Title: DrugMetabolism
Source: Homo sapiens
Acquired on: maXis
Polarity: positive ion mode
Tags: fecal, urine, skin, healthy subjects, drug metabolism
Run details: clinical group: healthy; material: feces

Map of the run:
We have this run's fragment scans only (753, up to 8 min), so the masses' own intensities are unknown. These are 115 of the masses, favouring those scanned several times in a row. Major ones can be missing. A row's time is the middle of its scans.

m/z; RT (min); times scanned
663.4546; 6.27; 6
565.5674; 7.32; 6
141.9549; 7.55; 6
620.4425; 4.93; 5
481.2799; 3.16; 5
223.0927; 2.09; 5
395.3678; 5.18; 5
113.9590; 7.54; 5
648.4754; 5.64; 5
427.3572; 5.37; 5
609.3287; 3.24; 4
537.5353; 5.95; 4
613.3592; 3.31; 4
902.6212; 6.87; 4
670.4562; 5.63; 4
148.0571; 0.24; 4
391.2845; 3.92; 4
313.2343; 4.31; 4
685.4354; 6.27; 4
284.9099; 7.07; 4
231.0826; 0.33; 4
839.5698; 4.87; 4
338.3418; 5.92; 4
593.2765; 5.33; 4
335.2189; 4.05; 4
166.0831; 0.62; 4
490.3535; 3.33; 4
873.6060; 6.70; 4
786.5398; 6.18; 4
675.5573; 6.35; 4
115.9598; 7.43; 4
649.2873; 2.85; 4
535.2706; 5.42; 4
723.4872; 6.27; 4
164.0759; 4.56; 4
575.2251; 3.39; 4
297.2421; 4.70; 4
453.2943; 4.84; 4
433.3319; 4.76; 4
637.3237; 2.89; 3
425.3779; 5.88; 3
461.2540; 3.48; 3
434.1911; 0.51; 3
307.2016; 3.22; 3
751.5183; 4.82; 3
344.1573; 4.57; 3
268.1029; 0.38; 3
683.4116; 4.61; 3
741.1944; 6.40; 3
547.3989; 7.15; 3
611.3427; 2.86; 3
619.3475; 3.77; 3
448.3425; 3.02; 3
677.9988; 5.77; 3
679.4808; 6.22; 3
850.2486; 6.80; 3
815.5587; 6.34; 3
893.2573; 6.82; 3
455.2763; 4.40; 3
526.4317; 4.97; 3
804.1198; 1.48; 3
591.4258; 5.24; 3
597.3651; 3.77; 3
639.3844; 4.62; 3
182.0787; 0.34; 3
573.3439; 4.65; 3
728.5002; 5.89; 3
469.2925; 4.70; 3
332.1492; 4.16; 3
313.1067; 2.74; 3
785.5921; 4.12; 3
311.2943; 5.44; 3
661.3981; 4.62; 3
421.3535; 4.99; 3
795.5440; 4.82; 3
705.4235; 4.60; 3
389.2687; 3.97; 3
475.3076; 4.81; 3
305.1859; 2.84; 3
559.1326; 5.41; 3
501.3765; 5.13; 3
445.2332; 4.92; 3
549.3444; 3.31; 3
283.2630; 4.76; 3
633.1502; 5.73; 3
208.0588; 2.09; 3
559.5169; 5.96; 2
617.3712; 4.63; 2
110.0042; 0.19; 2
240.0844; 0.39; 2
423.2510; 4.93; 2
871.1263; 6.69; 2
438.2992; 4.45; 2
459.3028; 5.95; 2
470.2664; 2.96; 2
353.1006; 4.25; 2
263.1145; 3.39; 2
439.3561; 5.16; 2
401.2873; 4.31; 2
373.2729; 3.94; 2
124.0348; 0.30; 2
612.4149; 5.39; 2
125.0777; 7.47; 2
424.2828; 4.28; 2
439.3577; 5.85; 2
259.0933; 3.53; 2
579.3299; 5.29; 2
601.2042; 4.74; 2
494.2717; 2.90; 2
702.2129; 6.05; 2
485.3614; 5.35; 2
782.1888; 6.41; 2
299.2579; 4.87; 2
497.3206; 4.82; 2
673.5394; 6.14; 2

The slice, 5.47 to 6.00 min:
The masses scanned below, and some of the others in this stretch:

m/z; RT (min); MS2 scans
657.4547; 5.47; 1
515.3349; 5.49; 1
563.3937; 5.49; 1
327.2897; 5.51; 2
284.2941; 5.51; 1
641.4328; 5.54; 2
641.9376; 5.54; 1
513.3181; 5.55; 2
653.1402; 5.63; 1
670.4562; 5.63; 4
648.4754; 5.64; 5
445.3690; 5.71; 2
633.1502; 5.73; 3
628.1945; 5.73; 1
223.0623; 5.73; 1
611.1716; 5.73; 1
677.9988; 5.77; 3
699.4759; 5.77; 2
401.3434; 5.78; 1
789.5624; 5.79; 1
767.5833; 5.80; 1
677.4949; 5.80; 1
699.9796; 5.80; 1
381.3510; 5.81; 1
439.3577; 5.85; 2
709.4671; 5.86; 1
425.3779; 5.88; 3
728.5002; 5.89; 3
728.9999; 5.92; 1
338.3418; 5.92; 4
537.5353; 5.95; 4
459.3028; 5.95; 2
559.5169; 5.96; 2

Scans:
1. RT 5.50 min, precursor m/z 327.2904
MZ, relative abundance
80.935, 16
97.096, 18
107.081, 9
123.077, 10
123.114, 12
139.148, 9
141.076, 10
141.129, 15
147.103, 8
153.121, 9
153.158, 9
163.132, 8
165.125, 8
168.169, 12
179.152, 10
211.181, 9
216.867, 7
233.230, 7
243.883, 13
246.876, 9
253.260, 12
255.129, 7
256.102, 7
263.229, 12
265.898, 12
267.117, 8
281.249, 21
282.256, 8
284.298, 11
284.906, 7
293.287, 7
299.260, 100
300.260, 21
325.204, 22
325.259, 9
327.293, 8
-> Ion formula C20H39O3+; adduct and structure open. A better scan would help confirm this.

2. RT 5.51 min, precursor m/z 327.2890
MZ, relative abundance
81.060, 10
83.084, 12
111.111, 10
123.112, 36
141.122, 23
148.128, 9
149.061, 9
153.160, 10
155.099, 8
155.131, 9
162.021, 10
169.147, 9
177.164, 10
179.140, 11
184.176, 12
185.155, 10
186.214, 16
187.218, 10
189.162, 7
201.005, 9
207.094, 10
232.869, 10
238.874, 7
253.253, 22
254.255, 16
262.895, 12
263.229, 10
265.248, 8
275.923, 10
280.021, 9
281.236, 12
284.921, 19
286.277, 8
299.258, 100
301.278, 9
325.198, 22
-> Ion formula probably C20H39O3+.

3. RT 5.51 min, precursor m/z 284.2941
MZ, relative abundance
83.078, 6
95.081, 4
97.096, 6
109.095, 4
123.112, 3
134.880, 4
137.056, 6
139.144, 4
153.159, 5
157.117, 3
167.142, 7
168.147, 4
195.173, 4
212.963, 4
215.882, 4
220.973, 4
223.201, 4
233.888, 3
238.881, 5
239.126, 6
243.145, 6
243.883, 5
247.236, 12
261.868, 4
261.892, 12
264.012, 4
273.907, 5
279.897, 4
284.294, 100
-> Ion formula probably C18H38NO+.

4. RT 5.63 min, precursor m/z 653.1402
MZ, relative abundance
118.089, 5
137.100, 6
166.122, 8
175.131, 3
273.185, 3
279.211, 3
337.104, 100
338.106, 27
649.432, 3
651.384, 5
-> No confident match or formula.

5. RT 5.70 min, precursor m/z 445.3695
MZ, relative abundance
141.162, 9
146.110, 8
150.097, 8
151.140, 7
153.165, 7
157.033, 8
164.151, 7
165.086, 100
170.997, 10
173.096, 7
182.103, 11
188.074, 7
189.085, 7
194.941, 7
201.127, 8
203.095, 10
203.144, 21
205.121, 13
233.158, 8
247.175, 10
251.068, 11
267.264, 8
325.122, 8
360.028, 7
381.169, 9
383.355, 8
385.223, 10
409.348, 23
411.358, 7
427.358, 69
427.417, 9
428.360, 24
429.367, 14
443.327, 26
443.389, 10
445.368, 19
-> Ion formula probably C29H49O3+. A better scan would help confirm this.

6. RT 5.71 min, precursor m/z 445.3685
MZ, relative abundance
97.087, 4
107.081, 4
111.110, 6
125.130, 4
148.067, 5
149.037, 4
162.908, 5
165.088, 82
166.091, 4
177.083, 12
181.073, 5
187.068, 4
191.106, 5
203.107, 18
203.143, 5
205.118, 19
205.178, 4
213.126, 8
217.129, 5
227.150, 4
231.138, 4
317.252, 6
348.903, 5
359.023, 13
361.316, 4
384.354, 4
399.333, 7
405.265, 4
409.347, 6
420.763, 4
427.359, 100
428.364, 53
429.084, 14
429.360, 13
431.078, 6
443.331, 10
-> Ion formula C29H49O3+; adduct and structure open. A better scan would help confirm this.
Fragment ions:
- 191.106 C12H15O2+
- 203.107 C13H15O2+
- 203.143 C14H19O+
- 205.178 C11H25O3+
- 213.126 C15H17O+
- 409.347 C29H45O+ (2 H2O lost)
- 427.359 C29H47O2+ (H2O lost)

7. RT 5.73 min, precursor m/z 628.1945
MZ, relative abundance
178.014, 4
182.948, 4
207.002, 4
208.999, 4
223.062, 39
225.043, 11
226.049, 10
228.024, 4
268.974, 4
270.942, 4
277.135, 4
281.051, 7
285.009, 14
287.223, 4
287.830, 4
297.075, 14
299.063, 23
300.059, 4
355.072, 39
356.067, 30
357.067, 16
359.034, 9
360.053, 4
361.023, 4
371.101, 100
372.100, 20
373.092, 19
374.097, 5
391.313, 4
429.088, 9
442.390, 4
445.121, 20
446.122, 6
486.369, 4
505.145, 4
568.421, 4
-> Likely siloxane background ion.

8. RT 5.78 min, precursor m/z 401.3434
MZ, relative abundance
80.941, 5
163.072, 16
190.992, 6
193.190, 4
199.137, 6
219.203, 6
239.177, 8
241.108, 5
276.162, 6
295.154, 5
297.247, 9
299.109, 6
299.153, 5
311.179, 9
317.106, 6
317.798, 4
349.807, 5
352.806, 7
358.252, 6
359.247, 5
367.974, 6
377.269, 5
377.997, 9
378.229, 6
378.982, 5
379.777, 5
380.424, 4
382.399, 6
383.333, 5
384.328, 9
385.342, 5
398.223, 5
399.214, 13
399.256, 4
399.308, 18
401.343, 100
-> Ion formula probably C27H45O2+. A better scan would help confirm this.

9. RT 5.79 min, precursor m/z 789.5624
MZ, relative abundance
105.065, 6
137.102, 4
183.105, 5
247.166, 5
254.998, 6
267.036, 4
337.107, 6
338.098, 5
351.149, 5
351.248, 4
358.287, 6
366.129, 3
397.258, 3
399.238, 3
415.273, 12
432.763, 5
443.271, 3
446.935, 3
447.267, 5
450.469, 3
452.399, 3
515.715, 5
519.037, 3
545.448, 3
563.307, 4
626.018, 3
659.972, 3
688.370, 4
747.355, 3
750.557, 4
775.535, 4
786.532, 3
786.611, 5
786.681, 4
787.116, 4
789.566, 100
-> Ion formula C48H78NaO7+; adduct and structure open. Another ion of the same compound would help confirm this.

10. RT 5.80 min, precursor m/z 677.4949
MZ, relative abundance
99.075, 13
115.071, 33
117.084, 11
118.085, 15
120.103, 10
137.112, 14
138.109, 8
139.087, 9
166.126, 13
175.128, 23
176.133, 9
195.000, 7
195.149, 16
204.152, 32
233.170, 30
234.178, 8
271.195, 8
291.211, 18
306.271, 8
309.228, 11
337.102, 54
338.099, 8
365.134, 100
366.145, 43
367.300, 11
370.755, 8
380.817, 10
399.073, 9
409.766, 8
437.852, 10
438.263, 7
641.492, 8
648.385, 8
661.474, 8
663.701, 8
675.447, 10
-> Fragments with one fitting formula: 139.087 C7H11N2O+, 118.085 C5H12NO2+.

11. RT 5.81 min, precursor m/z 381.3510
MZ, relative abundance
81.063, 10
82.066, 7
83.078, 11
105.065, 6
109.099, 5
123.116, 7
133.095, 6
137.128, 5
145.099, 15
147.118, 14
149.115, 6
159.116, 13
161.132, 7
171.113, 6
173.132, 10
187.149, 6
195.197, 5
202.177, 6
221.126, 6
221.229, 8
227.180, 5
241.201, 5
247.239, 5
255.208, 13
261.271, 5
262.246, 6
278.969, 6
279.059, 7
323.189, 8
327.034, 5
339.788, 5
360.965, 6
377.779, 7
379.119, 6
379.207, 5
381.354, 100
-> Ion formula probably C28H45+. A better scan would help confirm this.

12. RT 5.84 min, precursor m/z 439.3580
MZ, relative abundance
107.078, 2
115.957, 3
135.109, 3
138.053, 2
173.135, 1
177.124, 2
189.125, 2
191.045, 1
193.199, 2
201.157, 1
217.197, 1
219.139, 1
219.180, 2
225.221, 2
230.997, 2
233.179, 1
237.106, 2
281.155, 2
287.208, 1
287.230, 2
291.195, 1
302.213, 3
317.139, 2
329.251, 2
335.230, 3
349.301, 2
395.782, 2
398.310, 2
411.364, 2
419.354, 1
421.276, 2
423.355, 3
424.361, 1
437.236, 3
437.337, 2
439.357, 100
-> Ion formula probably C30H47O2+. A better scan would help confirm this.

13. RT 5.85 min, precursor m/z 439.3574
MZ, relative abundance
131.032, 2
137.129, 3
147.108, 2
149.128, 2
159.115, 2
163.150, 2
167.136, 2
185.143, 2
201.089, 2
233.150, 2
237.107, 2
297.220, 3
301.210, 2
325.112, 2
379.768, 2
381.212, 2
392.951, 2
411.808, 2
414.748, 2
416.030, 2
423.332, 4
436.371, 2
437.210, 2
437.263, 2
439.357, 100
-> Ion formula probably C30H47O2+. A better scan would help confirm this.

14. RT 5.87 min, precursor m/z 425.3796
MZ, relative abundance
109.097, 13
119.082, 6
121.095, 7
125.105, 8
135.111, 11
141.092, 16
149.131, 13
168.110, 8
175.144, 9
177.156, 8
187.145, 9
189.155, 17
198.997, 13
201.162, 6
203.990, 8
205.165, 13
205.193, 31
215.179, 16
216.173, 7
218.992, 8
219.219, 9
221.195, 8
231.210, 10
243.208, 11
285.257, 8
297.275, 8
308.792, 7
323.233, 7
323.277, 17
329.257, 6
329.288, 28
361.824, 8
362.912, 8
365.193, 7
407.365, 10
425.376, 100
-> Ion formula C30H49O+; adduct and structure open. A better scan would help confirm this.

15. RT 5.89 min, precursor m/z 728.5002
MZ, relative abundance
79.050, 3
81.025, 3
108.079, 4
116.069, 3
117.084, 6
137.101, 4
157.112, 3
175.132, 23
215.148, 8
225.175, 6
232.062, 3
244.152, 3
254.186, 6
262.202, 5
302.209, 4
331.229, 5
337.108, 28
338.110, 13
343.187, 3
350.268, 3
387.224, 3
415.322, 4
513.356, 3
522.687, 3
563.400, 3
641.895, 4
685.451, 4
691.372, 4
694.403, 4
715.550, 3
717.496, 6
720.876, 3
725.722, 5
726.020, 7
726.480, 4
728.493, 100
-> Fragments with one fitting formula: 116.069 C5H10NO2+. Formula candidates: C43H71NO6P+, score 0.08.

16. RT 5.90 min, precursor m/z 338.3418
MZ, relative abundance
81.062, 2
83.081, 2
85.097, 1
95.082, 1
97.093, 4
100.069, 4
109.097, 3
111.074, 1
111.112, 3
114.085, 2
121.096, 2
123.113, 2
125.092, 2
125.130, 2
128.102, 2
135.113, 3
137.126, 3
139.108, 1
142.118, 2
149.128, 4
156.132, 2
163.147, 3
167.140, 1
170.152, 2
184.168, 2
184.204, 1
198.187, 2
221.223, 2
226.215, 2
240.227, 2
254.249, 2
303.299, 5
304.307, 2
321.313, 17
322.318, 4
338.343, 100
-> Ion formula C22H44NO+; adduct and structure open. A better scan would help confirm this.

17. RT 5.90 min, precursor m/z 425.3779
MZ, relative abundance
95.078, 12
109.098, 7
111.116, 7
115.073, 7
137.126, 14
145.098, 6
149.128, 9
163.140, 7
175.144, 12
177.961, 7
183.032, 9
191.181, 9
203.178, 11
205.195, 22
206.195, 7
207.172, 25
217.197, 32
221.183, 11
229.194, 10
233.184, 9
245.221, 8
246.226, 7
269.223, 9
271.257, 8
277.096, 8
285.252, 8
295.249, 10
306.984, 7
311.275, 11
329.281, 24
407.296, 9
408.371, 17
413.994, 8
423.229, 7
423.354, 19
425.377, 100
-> Ion formula probably C30H49O+.

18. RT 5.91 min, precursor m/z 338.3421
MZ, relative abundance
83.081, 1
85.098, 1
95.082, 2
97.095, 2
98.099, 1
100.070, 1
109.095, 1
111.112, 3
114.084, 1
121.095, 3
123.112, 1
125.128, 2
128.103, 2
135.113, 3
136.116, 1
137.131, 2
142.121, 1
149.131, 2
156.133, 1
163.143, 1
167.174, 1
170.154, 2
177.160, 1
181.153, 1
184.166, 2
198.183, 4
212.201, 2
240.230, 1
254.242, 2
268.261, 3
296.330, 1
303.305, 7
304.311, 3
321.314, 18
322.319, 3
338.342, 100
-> Likely the lipid FA 22:1 amide (C22H43NO, [M+H]+). A better scan would help confirm this.
Fragment ions:
- 137.131 C10H17+
- 142.121 C8H16NO+
- 149.131 C11H17+
- 170.154 C10H20NO+
- 198.183 C12H24NO+
- 212.201 C13H26NO+
- 240.230 C15H30NO+ (C7H14 lost)
- 268.261 C17H34NO+ (C5H10 lost)
- 296.330 C20H42N+ (C2H2O lost)
- 303.305 C22H39+ (H2O + NH3 lost)
- 321.314 C22H41O+ (NH3 lost)
- 338.342 C22H44NO+ (precursor)

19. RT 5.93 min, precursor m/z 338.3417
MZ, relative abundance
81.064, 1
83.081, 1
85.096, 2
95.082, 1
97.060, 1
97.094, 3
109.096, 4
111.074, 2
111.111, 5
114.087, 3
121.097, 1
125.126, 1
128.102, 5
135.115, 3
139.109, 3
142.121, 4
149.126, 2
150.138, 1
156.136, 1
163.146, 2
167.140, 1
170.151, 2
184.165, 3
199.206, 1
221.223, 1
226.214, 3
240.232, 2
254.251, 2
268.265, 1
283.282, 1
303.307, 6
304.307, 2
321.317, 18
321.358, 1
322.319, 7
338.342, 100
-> Likely the lipid FA 22:1 amide (C22H43NO, [M+H]+).
Fragment ions:
- 135.115 C10H15+
- 142.121 C8H16NO+
- 156.136 C9H18NO+
- 163.146 C12H19+
- 199.206 C13H27O+
- 221.223 C16H29+
- 226.214 C14H28NO+
- 240.232 C15H30NO+ (C7H14 lost)
- 268.265 C17H34NO+ (C5H10 lost)
- 321.317 C22H41O+ (NH3 lost)
- 338.342 C22H44NO+ (precursor)

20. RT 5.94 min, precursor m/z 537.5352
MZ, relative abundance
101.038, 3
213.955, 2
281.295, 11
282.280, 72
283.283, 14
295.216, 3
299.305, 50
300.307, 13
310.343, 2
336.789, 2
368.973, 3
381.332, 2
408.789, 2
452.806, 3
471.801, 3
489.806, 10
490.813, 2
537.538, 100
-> [M+H]+ of C34H68N2O2; a weak lead is N-[2-(hexadecanoylamino)ethyl]hexadecanamide, CCCCCCCCCCCCCCCC(=O)NCCNC(=O)CCCCCCCCCCCCCCC or something close to it.
Fragment ions:
- 281.295 C18H37N2+
- 282.280 C18H36NO+
- 299.305 C18H39N2O+
- 537.538 C34H69N2O2+ (precursor)

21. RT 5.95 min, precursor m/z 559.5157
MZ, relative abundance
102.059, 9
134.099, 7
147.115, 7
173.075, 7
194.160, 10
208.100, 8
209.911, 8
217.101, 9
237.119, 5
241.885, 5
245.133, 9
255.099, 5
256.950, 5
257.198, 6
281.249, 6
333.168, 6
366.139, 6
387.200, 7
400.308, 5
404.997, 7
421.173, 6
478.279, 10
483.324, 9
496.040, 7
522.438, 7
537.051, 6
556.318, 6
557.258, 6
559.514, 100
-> Appears at about the same time as scan 20, and together they fit one molecule, C34H68N2O2, as [M+H]+ there and [M+Na]+ here. That would make the ion C34H68N2NaO2+.

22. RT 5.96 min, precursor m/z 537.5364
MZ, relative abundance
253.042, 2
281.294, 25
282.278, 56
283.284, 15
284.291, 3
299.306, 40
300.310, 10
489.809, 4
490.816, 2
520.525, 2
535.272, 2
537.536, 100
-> [M+H]+ of C34H68N2O2; a weak lead is N-[2-(hexadecanoylamino)ethyl]hexadecanamide, CCCCCCCCCCCCCCCC(=O)NCCNC(=O)CCCCCCCCCCCCCCC or something close to it. Likely class: Fatty Acyls.
Fragment ions:
- 281.294 C18H37N2+
- 282.278 C18H36NO+
- 284.291 C18H38NO+
- 299.306 C18H39N2O+
- 537.536 C34H69N2O2+ (precursor)

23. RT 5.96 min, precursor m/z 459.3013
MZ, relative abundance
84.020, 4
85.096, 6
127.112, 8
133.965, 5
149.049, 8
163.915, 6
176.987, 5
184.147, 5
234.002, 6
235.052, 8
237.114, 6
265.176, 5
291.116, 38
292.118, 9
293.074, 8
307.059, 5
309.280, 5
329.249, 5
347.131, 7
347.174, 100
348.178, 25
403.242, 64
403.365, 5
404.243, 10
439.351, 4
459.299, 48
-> Tentatively bis(2,4-ditert-butylphenyl) hydrogen phosphite, CC(C)(C)c1ccc(OP(O)Oc2ccc(C(C)(C)C)cc2C(C)(C)C)c(C(C)(C)C)c1 (C28H43O3P, [M+H]+). Likely class: Benzene and substituted derivatives.
Fragment ions:
- 291.116 C16H20O3P+
- 347.174 C20H28O3P+
- 459.299 C28H44O3P+ (precursor)
Possible structures for C28H43O3P [M+H]+ (probability):
- bis(2,4-ditert-butylphenyl) hydrogen phosphite, CC(C)(C)c1ccc(OP(O)Oc2ccc(C(C)(C)C)cc2C(C)(C)C)c(C(C)(C)C)c1: 52%
- bis(2,6-ditert-butylphenyl) hydrogen phosphite, CC(C)(C)c1cccc(C(C)(C)C)c1OP(O)Oc1c(C(C)(C)C)cccc1C(C)(C)C: 3%
- other: 45%

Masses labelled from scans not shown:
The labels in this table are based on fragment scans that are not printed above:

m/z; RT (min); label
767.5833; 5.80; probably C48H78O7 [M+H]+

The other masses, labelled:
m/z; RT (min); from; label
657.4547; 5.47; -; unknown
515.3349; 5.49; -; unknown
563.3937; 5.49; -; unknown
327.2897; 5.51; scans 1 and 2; probably C20H39O3+
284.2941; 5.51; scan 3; tentatively C18H38NO+
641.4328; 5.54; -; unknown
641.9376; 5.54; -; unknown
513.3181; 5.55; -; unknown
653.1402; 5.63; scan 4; unknown
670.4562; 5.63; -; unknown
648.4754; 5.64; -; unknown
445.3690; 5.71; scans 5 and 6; tentatively C29H49O3+
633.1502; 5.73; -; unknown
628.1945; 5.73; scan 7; probably a siloxane background ion
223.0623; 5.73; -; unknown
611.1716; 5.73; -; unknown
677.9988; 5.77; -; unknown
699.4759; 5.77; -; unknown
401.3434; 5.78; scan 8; tentatively C27H45O2+
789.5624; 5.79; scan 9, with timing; probably [M+Na]+ of the molecule that gives 767.5833 (C48H78O7)
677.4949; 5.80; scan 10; unknown
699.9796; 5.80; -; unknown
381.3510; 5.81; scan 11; tentatively C28H45+
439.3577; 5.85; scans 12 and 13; tentatively C30H47O2+
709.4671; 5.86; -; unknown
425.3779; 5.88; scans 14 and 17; probably C30H49O+
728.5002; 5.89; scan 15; unknown
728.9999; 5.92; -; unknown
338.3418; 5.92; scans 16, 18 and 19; likely FA 22:1 amide, C22H43NO [M+H]+, usually a lab contaminant
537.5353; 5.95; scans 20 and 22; tentatively N-[2-(hexadecanoylamino)ethyl]hexadecanamide or an isomer, C34H68N2O2 [M+H]+, usually a lab contaminant
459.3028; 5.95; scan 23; tentatively bis(2,4-ditert-butylphenyl) hydrogen phosphite, C28H43O3P [M+H]+, usually a lab contaminant
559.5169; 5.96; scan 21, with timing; probably [M+Na]+ of the molecule that gives 537.5353 (tentatively N-[2-(hexadecanoylamino)ethyl]hexadecanamide or an isomer), usually a lab contaminant

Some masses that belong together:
- At 5.80 min, 2 masses probably come from one molecule, C48H78O7: 767.5833 [M+H]+ and 789.5624 [M+Na]+.
- At 5.95 min, 2 masses probably come from one molecule, tentatively N-[2-(hexadecanoylamino)ethyl]hexadecanamide or an isomer (C34H68N2O2), usually a lab contaminant: 537.5353 [M+H]+ and 559.5169 [M+Na]+.